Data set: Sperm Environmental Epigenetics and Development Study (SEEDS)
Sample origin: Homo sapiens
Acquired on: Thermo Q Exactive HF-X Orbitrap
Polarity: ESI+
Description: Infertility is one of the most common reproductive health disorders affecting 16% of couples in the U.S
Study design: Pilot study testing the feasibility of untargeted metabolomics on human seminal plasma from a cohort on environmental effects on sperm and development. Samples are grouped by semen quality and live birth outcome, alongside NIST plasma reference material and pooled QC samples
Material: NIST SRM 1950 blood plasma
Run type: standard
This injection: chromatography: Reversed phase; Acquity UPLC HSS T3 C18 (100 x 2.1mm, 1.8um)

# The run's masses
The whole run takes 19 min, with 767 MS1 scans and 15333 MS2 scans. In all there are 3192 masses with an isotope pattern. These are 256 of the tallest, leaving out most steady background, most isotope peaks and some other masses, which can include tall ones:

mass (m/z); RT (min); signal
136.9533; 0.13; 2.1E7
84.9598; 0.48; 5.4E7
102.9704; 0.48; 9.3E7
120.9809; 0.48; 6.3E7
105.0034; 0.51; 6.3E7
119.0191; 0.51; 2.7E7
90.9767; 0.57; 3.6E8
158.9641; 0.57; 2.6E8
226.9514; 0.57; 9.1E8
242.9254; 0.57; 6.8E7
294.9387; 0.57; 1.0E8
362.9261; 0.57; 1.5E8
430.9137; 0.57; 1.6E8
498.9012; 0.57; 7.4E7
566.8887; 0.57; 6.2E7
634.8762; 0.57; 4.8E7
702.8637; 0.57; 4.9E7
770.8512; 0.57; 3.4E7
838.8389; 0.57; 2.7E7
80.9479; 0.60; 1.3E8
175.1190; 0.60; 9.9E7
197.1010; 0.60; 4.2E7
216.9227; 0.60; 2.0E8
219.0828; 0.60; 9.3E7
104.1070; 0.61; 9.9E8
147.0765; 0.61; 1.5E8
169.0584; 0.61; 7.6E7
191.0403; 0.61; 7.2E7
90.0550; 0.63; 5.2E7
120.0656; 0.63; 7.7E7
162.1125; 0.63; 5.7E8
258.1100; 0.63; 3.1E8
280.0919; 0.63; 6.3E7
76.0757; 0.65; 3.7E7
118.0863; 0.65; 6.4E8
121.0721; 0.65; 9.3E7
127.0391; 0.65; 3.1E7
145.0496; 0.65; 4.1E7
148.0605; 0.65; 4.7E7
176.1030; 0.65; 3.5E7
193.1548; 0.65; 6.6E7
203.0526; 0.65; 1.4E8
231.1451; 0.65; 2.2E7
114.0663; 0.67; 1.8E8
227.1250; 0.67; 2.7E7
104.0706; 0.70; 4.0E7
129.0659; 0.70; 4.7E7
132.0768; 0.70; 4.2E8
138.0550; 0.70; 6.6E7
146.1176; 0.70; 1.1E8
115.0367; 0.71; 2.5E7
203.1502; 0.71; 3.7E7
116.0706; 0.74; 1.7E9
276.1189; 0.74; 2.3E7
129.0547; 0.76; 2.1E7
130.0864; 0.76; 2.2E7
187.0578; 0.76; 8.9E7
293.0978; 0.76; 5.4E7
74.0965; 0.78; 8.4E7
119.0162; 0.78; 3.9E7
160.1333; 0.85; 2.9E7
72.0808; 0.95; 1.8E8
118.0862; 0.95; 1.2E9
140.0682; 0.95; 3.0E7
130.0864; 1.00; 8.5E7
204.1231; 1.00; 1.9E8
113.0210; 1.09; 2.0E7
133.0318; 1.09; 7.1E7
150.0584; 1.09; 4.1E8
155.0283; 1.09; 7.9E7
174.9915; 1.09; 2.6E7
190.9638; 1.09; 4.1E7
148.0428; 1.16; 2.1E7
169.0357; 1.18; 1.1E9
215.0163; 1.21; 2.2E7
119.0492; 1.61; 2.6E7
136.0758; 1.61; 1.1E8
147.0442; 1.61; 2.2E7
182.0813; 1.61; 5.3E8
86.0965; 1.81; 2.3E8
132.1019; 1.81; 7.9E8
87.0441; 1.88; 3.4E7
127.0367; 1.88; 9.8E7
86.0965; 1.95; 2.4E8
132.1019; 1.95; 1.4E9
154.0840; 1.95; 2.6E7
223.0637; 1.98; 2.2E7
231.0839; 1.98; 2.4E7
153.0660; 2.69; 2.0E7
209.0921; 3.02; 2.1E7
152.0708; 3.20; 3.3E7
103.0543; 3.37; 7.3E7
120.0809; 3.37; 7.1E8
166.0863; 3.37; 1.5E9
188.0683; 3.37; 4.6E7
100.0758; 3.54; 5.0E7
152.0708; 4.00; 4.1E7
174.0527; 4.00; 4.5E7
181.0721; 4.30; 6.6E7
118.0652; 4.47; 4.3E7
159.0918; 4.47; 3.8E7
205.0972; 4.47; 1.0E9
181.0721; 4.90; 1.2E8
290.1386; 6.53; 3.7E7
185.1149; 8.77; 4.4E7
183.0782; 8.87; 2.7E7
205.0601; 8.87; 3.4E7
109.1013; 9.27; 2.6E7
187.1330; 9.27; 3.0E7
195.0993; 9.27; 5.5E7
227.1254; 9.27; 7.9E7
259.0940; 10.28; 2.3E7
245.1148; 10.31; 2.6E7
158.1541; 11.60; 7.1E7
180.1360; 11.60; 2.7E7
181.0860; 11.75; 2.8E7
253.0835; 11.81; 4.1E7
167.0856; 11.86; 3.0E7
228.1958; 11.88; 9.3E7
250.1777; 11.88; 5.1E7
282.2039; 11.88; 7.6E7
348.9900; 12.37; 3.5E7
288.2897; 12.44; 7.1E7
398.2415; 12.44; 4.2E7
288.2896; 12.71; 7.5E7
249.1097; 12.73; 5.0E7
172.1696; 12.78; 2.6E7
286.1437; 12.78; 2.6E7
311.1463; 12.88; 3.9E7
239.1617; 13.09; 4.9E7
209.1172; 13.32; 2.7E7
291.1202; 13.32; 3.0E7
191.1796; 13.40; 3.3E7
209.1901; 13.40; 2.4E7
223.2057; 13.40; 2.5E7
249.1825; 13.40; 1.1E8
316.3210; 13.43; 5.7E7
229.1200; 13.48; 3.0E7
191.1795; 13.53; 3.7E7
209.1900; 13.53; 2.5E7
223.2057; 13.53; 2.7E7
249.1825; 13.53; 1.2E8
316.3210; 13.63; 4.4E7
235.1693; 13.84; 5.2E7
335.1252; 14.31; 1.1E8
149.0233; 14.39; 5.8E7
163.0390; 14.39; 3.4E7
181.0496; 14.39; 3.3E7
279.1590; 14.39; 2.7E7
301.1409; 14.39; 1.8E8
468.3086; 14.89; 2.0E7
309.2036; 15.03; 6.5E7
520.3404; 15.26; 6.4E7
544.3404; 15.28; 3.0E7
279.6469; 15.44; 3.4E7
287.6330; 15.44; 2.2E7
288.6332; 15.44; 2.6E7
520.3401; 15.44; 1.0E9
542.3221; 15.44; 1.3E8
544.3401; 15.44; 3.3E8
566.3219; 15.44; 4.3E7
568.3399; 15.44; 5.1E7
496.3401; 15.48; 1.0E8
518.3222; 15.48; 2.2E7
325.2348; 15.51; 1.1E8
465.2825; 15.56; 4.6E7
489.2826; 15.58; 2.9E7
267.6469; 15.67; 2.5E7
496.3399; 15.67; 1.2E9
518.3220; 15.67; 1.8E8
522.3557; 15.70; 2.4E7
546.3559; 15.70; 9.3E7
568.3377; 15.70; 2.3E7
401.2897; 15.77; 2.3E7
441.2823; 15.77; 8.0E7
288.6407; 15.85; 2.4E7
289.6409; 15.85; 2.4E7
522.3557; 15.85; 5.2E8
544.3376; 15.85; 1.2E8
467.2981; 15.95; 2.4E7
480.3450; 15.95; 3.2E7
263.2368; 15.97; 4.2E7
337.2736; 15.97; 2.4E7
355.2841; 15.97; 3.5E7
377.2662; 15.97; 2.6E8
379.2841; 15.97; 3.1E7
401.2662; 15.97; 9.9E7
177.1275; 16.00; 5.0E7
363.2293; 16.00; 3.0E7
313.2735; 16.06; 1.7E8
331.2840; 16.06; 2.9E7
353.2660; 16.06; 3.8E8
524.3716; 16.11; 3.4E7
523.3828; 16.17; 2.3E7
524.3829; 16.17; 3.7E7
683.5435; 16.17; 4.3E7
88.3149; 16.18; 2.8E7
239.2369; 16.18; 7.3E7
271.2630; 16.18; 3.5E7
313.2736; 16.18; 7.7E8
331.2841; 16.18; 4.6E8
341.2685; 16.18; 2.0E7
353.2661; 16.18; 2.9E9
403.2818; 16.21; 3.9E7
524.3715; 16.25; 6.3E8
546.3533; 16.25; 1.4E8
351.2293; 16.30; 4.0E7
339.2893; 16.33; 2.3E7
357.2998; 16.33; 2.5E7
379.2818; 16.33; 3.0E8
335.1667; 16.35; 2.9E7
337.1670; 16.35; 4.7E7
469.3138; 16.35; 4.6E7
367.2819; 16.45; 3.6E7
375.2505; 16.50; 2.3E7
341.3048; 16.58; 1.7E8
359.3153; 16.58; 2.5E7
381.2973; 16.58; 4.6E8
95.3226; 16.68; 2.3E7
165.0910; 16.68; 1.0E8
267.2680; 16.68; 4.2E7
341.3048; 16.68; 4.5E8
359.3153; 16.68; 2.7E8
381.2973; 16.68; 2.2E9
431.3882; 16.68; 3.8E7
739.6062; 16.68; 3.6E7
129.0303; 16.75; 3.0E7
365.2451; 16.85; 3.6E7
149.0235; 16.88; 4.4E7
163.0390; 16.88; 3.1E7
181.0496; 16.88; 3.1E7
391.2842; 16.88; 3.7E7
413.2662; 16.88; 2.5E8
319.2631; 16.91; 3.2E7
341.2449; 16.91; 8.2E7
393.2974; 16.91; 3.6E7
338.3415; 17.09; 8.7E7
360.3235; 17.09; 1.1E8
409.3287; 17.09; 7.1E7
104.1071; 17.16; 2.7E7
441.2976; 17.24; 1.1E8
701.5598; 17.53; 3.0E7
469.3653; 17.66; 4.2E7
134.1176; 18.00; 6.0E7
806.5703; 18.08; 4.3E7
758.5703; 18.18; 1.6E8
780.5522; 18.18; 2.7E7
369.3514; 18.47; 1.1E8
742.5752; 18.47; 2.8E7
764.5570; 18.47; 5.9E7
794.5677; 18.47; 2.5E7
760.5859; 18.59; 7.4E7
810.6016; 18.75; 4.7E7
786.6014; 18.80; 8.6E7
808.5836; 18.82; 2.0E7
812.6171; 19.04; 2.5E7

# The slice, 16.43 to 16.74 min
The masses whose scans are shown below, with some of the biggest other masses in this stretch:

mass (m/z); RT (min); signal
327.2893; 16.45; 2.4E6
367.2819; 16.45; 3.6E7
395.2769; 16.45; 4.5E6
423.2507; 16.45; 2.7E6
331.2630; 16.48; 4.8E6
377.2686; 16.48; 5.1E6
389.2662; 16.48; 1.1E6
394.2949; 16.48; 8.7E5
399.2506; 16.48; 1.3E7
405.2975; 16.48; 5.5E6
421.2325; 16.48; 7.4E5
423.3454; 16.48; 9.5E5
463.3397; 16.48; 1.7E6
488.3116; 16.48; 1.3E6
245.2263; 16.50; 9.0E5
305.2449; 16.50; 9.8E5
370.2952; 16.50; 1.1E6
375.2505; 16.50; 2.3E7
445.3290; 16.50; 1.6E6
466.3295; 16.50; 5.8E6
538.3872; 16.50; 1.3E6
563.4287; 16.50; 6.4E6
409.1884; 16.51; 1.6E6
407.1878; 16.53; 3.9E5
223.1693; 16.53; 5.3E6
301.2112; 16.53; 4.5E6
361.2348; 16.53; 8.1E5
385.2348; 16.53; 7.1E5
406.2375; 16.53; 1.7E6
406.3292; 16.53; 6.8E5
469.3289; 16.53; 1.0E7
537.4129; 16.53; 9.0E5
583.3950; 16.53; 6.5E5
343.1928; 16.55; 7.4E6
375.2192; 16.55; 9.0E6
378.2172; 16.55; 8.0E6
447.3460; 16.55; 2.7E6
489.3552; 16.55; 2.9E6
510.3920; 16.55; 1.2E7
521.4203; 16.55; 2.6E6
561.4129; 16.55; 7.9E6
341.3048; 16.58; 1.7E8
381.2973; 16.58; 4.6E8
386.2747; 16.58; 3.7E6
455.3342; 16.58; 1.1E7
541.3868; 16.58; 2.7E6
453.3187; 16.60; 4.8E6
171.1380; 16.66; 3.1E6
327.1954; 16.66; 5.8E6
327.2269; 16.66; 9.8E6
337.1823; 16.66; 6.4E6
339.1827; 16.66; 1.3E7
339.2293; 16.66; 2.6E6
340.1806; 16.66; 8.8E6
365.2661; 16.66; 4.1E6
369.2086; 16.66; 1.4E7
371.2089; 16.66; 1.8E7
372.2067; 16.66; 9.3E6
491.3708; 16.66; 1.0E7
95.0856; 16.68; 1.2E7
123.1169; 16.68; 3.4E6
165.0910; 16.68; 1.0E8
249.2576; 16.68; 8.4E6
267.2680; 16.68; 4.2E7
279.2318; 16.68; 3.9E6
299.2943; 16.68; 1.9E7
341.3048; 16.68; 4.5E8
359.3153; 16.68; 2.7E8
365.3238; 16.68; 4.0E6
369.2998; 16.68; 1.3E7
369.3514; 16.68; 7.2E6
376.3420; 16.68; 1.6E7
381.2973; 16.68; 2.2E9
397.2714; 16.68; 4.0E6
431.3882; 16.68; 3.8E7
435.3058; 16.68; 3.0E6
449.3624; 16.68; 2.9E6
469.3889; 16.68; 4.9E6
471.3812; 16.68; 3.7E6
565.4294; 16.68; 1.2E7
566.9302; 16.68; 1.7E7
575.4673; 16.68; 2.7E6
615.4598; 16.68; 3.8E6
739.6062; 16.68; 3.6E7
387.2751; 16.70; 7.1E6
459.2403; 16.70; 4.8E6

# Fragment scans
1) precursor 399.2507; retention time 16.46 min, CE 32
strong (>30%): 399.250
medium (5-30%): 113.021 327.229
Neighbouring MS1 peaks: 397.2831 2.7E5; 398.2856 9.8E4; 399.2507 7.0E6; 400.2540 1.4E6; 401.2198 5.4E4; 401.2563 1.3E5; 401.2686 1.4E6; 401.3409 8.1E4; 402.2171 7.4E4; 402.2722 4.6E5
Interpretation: The ion is C23H36NaO4+. This ion alone may not settle the call. Estimated probability 0.94.
Fragment ions: 113.021 C3H6NaO3+ | 327.229 C20H32NaO2+ (loss of C3H4O2) | 399.250 C23H36NaO4+ precursor

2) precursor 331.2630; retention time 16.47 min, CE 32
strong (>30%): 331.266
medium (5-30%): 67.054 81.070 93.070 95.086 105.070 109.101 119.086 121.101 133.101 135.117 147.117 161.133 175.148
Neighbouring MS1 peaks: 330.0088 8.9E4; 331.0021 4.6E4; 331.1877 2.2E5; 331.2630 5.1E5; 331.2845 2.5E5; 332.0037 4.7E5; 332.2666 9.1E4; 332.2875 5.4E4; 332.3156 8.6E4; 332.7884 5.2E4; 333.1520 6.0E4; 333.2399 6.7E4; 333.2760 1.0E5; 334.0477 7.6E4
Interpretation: Lipid FA 22:5 (C22H34O2, [M+H]+), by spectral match. Class: fatty acid.
Fragment ions: 81.070 C6H9+ | 93.070 C7H9+ | 95.086 C7H11+ | 105.070 C8H9+ | 109.101 C8H13+ | 119.086 C9H11+ | 121.101 C9H13+ | 133.101 C10H13+ | 135.117 C10H15+ | 147.117 C11H15+ | 161.133 C12H17+ | 175.148 C13H19+ | 331.266 C22H35O2+ precursor

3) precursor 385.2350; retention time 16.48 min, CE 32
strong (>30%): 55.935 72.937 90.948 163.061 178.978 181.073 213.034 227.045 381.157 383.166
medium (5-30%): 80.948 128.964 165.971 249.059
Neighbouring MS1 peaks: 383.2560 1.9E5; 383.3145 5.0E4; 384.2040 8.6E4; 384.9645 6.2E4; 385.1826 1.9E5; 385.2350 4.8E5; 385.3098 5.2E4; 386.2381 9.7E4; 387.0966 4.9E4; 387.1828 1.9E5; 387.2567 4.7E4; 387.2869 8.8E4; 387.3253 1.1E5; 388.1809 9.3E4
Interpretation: Best ion formula, uncertain: C22H34NaO4+. A better scan would help confirm this.

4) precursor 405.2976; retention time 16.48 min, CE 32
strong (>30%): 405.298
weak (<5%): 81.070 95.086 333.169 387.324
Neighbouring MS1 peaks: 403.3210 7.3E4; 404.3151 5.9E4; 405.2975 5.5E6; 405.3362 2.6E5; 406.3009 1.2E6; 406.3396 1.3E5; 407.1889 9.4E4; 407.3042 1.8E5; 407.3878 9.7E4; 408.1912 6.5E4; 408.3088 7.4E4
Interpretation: The ion is C23H42NaO4+. This ion alone may not settle the call.

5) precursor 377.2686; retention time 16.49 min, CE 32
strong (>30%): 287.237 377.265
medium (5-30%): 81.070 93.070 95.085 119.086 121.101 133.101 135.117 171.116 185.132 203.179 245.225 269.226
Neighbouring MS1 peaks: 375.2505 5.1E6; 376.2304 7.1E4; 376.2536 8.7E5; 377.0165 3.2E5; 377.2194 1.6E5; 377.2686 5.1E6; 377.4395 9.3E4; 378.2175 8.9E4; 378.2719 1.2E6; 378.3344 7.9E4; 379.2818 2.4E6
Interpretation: Comes out with scan 1, and together they fit one molecule, C23H36O4, as [M+Na]+ there and [M+H]+ here. From this scan alone: Candidate ion formulas, none certain: C23H37O4+ 0.86. If C23H37O4+: assigned product ions: 287.237 C20H31O+, 269.226 C20H29+, 203.179 C15H23+, 185.132 C14H17+, 171.116 C13H15+, 135.117 C10H15+, 133.101 C10H13+, 121.101 C9H13+, 119.086 C9H11+, 95.085 C7H11+, 93.070 C7H9+, 81.070 C6H9+. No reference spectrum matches.

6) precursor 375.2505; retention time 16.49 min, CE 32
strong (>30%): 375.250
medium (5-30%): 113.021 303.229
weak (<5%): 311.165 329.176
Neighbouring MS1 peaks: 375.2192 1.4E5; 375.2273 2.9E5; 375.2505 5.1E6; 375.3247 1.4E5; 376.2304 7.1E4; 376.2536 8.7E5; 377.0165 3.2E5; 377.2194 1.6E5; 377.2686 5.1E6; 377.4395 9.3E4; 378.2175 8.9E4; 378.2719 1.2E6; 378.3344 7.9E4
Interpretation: A weak lead: FA 18:2 ester of lactic acid, C21H36O4, [M+Na]+. Estimated probability 0.61.
Fragment ions: 113.021 C3H6NaO3+ | 303.229 C18H32NaO2+ (loss of C3H4O2) | 375.250 C21H36NaO4+ precursor

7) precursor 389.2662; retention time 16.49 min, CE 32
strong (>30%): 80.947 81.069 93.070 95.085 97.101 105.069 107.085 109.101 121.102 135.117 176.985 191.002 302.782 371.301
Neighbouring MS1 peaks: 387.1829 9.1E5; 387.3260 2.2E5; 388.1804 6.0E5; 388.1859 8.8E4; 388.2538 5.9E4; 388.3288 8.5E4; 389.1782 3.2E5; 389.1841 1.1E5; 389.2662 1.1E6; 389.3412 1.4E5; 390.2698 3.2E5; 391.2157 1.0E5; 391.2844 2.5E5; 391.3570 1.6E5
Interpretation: The ion is C22H38NaO4+. This ion alone may not settle the call.

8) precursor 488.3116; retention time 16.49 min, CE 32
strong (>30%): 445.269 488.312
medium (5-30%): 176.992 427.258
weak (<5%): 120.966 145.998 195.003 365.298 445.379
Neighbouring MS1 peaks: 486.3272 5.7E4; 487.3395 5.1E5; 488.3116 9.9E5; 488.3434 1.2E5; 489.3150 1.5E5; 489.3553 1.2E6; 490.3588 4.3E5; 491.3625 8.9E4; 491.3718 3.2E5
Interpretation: Likely the lipid LPE O-18:1 (C23H48NO6P, [M+Na]+). Estimated probability 0.72.
Fragment ions: 145.998 C2H6NNaO3P+ | 176.992 C3H7NaO5P+ | 195.003 C3H9NaO6P+ | 427.258 C21H41NaO5P+ (loss of C2H7NO) | 445.269 C21H43NaO6P+ (loss of C2H5N) | 488.312 C23H48NNaO6P+ precursor

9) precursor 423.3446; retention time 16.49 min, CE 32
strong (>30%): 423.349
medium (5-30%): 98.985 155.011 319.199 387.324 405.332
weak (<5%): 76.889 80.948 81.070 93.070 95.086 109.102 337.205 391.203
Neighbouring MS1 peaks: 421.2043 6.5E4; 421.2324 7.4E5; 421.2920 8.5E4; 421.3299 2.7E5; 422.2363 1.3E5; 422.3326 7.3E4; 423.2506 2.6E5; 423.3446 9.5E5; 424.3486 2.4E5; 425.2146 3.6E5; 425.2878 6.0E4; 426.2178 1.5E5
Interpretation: Precursor loses 2 H2O to 387.324. By mass alone: 109.102 C8H13+, 95.086 C7H11+, 93.070 C7H9+, 81.070 C6H9+. No confident formula. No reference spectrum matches.

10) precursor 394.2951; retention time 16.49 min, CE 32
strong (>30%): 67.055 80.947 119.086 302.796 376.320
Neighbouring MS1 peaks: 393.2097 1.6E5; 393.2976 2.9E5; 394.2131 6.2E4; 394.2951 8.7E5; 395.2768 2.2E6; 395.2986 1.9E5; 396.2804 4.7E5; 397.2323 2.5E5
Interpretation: Comes out with scan 1, and the two masses fit one molecule, C23H36O4, as [M+Na]+ there and [M+NH4]+ here. So this ion is probably C23H40NO4+.

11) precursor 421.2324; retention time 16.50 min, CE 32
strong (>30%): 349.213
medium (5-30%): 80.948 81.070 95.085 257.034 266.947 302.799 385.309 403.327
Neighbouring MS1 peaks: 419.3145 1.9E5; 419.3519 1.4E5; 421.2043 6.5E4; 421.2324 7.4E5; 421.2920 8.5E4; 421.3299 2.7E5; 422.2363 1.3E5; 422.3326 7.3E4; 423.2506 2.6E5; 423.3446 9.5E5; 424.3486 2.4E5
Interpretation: Elutes with scan 1, and the two masses fit one molecule, C23H36O4, as [M+Na]+ there and [M+2Na-H]+ here. From this scan alone: By mass alone: 95.085 C7H11+, 81.070 C6H9+. Candidate ion formulas, none certain: C18H39NaO7P+ 0.16. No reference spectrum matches.

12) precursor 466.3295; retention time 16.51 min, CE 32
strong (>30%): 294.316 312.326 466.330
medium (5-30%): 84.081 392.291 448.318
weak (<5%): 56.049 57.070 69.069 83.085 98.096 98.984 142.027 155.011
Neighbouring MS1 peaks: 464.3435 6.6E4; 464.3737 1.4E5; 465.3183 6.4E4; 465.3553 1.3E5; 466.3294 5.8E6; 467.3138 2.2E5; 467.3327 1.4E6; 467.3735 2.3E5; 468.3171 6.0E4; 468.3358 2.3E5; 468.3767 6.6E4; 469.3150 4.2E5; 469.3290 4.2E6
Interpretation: C23H49NO6P+; most likely C23H48NO6P as [M+H]+. No structure assigned. Estimated probability 0.97. Class: Glycerophospholipids.
Fragment ions: 84.081 C5H10N+ | 155.011 C3H8O5P+ | 294.316 C20H40N+ | 312.326 C20H42NO+ | 448.318 C23H47NO5P+ (loss of H2O) | 466.330 C23H49NO6P+ precursor

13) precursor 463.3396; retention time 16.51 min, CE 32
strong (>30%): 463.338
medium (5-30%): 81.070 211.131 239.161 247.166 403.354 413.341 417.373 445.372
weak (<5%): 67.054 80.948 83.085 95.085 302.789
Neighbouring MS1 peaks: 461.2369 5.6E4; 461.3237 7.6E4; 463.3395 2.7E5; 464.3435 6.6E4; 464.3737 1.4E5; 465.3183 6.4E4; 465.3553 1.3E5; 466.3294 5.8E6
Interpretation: By mass alone: 83.085 C6H11+, 81.070 C6H9+, 67.054 C5H7+. No confident formula. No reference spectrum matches.

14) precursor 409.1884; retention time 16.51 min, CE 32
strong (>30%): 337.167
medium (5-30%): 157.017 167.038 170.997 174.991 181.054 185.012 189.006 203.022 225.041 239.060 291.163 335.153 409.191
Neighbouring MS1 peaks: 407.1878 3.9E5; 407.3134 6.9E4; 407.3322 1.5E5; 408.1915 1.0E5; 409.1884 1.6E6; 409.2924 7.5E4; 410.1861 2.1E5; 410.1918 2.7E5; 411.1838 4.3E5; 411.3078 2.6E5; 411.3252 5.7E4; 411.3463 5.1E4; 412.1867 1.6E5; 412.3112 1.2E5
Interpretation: Reads as metal adduct ion. Estimated probability 0.52.

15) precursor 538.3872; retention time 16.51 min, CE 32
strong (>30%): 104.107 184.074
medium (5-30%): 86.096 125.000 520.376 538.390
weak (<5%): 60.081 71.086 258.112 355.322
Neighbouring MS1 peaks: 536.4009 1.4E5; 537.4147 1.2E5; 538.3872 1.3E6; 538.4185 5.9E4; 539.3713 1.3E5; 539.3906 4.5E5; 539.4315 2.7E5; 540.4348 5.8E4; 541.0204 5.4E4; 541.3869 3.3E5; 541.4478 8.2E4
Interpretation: Lipid: LPC 19:0 (C27H56NO7P, [M+H]+).
Fragment ions: 60.081 C3H10N+ | 86.096 C5H12N+ | 104.107 C5H14NO+ | 125.000 C2H6O4P+ | 184.074 C5H15NO4P+ | 520.376 C27H55NO6P+ (loss of H2O) | 538.390 C27H57NO7P+ precursor

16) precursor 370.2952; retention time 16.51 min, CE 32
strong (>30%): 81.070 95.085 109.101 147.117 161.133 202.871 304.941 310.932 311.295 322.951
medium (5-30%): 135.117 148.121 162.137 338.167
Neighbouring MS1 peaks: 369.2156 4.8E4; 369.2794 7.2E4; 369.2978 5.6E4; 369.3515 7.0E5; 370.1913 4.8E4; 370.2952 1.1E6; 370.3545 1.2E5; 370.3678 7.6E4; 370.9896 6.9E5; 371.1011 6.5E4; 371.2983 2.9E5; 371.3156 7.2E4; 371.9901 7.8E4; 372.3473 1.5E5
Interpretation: Elutes with scan 6, and the two masses fit one molecule, C21H36O4, as [M+Na]+ there and [M+NH4]+ here. The ion is then C21H40NO4+.
Fragment ions: 81.070 C6H9+ | 95.085 C7H11+ | 109.101 C8H13+ | 135.117 C10H15+ | 147.117 C11H15+ | 161.133 C12H17+ | 311.295 C20H39O2+ (loss of CHNO2)

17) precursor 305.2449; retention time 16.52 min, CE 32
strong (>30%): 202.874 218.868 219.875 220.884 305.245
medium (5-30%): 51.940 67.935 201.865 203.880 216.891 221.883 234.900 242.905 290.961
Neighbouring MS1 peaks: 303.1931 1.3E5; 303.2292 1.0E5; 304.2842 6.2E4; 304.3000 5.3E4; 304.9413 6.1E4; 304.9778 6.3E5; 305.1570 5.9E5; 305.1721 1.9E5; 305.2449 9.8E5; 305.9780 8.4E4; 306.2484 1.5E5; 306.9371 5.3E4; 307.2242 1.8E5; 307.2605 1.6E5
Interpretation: The ion is C18H34NaO2+. This ion alone may not settle the call. Much of the strong signal is not assigned to this ion. The spectrum may be mixed.

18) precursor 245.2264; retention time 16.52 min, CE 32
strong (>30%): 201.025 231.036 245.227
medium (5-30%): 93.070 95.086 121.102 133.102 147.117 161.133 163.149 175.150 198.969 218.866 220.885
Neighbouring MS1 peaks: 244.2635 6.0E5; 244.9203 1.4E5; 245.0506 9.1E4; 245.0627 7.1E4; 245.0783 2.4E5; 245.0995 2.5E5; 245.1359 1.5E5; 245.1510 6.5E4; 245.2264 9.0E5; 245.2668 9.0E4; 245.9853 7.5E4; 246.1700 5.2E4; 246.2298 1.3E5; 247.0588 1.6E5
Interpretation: Best ion formula, uncertain: C18H29+. May be an in-source fragment. The spectrum may be mixed.

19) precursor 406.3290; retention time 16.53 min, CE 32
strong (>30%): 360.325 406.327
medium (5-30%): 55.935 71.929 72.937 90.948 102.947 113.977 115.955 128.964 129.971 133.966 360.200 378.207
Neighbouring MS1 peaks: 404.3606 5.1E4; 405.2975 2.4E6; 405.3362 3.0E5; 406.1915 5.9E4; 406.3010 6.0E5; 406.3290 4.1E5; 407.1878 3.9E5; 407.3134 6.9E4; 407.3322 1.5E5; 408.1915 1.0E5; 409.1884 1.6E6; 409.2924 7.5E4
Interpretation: Best ion formula, uncertain: C23H45NNaO3+. A better scan would help confirm this. The spectrum may be mixed.

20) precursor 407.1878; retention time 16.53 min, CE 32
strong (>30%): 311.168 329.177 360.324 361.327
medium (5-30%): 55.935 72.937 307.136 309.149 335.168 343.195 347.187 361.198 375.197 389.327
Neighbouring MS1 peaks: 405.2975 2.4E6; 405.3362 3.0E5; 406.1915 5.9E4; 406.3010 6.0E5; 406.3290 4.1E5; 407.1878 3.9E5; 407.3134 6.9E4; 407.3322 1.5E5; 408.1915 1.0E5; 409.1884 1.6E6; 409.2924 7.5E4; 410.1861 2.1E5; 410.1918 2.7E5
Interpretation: No confident formula. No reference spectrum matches.

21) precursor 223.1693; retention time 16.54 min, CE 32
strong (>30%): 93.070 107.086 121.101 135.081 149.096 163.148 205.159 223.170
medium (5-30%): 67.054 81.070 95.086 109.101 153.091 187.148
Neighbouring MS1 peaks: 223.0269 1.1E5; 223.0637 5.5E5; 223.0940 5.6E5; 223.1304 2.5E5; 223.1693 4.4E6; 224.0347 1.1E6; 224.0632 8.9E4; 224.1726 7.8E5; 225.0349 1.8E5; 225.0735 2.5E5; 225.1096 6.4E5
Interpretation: The ion is C14H23O2+. Estimated probability 1.00.
Fragment ions: 67.054 C5H7+ | 81.070 C6H9+ | 93.070 C7H9+ | 95.086 C7H11+ | 107.086 C8H11+ | 109.101 C8H13+ | 121.101 C9H13+ | 135.081 C9H11O+ (loss of C5H12O) | 149.096 C10H13O+ (loss of C4H10O) | 153.091 C9H13O2+ (loss of C5H10) | 163.148 C12H19+ (loss of C2H4O2) | 187.148 C14H19+ (loss of 2 H2O) | 205.159 C14H21O+ (loss of H2O) | 223.170 C14H23O2+ precursor

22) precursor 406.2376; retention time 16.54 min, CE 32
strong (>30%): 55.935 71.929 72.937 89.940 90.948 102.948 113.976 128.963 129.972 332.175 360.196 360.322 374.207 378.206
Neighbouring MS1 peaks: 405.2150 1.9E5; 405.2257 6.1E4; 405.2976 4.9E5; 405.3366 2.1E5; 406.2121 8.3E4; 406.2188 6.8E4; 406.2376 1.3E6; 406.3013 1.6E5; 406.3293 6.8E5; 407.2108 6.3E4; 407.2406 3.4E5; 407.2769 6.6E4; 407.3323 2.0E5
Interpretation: Likely iron adduct ion: FeC18H39N4ONa+. Estimated probability 0.86.

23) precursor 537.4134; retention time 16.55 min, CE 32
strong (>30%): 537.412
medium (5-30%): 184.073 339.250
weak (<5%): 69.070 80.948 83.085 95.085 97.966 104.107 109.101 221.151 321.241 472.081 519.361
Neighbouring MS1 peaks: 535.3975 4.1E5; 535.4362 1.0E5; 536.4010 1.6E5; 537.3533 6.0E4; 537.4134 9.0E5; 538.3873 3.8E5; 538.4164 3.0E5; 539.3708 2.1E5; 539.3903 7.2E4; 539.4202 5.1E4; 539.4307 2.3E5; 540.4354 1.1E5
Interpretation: By mass alone: 104.107 C5H14NO+, 95.085 C7H11+, 83.085 C6H11+. Possible markers: 104.107 (choline). No confident formula. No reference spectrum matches.

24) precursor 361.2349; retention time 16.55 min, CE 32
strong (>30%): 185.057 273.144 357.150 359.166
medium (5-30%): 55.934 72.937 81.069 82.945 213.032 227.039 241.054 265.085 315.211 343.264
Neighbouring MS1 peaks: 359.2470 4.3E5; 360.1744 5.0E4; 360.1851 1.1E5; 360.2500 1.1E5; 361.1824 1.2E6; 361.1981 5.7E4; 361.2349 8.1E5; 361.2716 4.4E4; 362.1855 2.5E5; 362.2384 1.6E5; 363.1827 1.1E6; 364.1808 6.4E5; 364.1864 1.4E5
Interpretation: Best ion formula, uncertain: C20H34NaO4+. A better scan would help confirm this. The spectrum may be mixed.

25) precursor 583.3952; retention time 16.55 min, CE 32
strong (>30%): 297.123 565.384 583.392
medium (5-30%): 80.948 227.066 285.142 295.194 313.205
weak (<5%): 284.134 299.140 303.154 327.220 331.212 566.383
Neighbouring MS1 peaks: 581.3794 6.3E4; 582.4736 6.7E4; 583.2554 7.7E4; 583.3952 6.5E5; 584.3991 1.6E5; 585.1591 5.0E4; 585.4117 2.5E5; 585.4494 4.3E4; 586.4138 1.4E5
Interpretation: Formula only (level 4): C31H54N2O8, [M+H]+.
Fragment ions: 227.066 C9H11N2O5+ | 295.194 C20H25NO+• | 297.123 C17H17N2O3+ | 313.205 C20H27NO2+• | 565.384 C31H53N2O7+ (loss of H2O) | 583.392 C31H55N2O8+ precursor

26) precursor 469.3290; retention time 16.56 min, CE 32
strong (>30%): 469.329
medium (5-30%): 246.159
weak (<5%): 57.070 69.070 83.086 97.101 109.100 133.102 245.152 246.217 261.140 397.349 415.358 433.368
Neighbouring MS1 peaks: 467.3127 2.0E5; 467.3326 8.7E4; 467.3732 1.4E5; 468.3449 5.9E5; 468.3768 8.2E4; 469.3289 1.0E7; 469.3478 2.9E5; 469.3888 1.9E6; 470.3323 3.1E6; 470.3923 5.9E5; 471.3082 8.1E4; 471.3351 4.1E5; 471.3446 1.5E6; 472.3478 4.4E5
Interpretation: The ion is C28H46NaO4+. This ion alone may not settle the call. Estimated probability 0.95.
Fragment ions: 69.070 C5H9+ | 83.086 C6H11+ | 97.101 C7H13+ | 245.152 C14H22NaO2+ | 469.329 C28H46NaO4+ precursor

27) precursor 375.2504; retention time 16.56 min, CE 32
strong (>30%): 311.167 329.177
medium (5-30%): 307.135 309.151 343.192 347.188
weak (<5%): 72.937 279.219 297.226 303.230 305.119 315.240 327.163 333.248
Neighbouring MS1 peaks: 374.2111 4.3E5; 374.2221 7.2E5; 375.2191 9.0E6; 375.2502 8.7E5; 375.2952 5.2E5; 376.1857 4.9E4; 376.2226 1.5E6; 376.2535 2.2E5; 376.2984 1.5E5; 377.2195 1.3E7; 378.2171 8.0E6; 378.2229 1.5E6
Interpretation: Best ion formula, uncertain: C21H36NaO4+. This ion alone may not settle the call. Much of the strong signal is not assigned to this ion. The spectrum may be mixed.

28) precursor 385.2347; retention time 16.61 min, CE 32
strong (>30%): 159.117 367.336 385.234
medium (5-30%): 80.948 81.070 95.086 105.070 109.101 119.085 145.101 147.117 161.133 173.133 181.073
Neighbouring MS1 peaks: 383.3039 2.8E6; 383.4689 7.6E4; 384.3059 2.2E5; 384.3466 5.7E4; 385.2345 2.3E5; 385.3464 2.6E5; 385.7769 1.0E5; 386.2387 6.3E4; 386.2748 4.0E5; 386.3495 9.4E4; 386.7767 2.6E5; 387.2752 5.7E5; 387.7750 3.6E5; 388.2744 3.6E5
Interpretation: Best ion formula, uncertain: C22H34NaO4+. Estimated probability 0.74. The spectrum may be mixed.
Fragment ions: 81.070 C6H9+ | 95.086 C7H11+ | 105.070 C8H9+ | 109.101 C8H13+ | 119.085 C9H11+ | 145.101 C11H13+ | 147.117 C11H15+ | 159.117 C12H15+ | 161.133 C12H17+ | 173.133 C13H17+ | 385.234 C22H34NaO4+ precursor

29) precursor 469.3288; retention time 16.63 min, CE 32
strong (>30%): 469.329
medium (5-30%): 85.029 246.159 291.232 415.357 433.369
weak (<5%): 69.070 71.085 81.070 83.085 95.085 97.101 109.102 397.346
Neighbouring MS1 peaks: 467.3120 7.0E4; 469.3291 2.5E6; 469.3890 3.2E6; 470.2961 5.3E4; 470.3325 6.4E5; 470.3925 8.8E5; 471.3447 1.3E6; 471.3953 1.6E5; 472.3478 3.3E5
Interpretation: The ion is C28H46NaO4+. This ion alone may not settle the call. Estimated probability 0.95. The spectrum may be mixed.
Fragment ions: 69.070 C5H9+ | 71.085 C5H11+ | 81.070 C6H9+ | 83.085 C6H11+ | 85.029 C4H5O2+ | 95.085 C7H11+ | 97.101 C7H13+ | 291.232 C19H31O2+ | 469.329 C28H46NaO4+ precursor

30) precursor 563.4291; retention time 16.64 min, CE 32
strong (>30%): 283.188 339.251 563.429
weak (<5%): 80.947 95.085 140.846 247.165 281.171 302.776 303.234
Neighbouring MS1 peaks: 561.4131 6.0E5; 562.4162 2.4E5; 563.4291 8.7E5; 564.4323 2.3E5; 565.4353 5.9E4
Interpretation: Best ion formula, uncertain: C32H60NaO6+. Estimated probability 0.67.
Fragment ions: 283.188 C14H28NaO4+ | 339.251 C18H36NaO4+ | 563.429 C32H60NaO6+ precursor

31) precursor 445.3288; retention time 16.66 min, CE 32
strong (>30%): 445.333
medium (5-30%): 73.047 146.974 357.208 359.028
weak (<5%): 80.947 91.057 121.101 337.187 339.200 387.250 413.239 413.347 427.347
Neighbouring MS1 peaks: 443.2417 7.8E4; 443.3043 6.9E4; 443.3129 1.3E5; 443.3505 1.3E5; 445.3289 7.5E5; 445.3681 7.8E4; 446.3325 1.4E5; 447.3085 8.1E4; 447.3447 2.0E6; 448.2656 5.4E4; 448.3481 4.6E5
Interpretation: No confident formula. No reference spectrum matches.

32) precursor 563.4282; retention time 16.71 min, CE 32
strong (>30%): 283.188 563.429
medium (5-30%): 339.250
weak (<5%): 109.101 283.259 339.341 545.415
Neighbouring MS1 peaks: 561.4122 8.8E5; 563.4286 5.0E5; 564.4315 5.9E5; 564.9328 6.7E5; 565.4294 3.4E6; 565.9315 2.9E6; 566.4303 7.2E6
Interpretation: No confident formula. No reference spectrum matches.

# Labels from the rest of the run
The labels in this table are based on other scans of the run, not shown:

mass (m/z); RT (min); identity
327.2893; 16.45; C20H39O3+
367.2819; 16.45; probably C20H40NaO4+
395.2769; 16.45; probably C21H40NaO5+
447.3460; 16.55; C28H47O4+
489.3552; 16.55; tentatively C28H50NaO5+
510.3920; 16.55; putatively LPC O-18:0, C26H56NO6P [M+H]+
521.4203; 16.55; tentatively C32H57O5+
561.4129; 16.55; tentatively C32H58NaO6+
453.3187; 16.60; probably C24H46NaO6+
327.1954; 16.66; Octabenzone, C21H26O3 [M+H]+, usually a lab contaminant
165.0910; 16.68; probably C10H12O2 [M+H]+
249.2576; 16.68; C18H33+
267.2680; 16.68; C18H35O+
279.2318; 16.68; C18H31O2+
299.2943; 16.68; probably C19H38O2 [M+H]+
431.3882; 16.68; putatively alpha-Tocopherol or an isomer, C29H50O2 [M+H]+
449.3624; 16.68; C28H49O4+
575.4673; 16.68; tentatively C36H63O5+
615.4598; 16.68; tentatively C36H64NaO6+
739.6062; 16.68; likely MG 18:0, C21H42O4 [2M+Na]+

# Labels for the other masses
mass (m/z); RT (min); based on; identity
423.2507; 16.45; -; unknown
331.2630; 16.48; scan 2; putatively FA 22:5, C22H34O2 [M+H]+
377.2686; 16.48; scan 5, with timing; probably [M+H]+ of the molecule that gives 399.2506 (C23H36O4)
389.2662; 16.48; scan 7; probably C22H38NaO4+
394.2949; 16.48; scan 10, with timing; probably [M+NH4]+ of the molecule that gives 399.2506 (C23H36O4)
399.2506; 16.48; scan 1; probably C23H36NaO4+, which with 377.2686, 394.2949 and 421.2325 fits [M+Na]+ of C23H36O4
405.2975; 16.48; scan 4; probably C23H42NaO4+
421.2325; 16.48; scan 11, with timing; probably [M+2Na-H]+ of the molecule that gives 399.2506 (C23H36O4)
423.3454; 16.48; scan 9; unknown
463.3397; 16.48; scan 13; unknown
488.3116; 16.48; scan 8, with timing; probably [M+Na]+ of the molecule that gives 466.3295 (C23H48NO6P)
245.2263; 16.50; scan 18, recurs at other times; tentatively C18H29+ (the spectrum may be mixed) (perhaps background, or a peak's tail)
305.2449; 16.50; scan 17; probably C18H34NaO2+ (the spectrum may be mixed)
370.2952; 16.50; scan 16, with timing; probably [M+NH4]+ of the molecule that gives 375.2505 (tentatively FA 18:2 ester of lactic acid)
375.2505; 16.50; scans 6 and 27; tentatively FA 18:2 ester of lactic acid, C21H36O4 [M+Na]+
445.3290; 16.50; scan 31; unknown
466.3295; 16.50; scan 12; probably C23H48NO6P [M+H]+
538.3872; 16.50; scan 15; LPC 19:0, C27H56NO7P [M+H]+
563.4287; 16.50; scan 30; tentatively C32H60NaO6+
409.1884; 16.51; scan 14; probably a metal adduct ion
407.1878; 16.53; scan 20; unknown
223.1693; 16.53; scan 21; C14H23O2+
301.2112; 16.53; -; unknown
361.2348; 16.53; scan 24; tentatively C20H34NaO4+ (the spectrum may be mixed)
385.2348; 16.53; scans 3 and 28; tentatively C22H34NaO4+
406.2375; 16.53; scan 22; probably an iron adduct ion
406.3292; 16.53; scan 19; tentatively C23H45NNaO3+ (the spectrum may be mixed)
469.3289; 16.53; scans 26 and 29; probably C28H46NaO4+
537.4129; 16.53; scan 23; unknown
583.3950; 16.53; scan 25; probably C31H54N2O8 [M+H]+
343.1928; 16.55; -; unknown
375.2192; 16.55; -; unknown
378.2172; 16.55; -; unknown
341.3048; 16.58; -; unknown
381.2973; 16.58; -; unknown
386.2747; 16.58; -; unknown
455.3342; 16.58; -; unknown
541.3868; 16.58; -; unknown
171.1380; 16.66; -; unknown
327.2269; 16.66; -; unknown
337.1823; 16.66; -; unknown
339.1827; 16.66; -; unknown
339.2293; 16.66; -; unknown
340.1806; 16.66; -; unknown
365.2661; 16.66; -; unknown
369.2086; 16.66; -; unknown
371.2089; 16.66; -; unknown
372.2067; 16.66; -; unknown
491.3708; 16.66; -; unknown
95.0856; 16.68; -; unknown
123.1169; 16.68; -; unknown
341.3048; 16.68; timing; probably [M+H-H2O]+ of the molecule that gives 739.6062 (likely MG 18:0)
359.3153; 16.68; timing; probably [M+H]+ of the molecule that gives 739.6062 (likely MG 18:0)
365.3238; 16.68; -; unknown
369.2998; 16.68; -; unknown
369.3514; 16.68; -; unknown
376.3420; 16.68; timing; probably [M+NH4]+ of the molecule that gives 739.6062 (likely MG 18:0)
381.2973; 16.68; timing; probably [M+Na]+ of the molecule that gives 739.6062 (likely MG 18:0)
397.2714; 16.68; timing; probably [M+K]+ of the molecule that gives 739.6062 (likely MG 18:0)
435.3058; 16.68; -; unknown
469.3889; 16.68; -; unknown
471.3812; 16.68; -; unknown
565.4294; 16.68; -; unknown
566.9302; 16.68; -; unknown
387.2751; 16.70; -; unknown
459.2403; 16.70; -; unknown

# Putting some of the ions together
- At 16.48 min, 4 masses probably come from one molecule, C23H36O4: 399.2506 [M+Na]+, 377.2686 [M+H]+, 394.2949 [M+NH4]+ and 421.2325 [M+2Na-H]+.
- At 16.50 min, 2 masses probably come from one molecule, tentatively FA 18:2 ester of lactic acid (C21H36O4): 375.2505 [M+Na]+ and 370.2952 [M+NH4]+.
- At 16.50 min, 2 masses probably come from one molecule, C23H48NO6P: 466.3295 [M+H]+ and 488.3116 [M+Na]+.
- At 16.68 min, 6 masses probably come from one molecule, likely MG 18:0 (C21H42O4): 739.6062 [2M+Na]+, 359.3153 [M+H]+, 381.2973 [M+Na]+, 376.3420 [M+NH4]+, 397.2714 [M+K]+ and 341.3048 [M+H-H2O]+.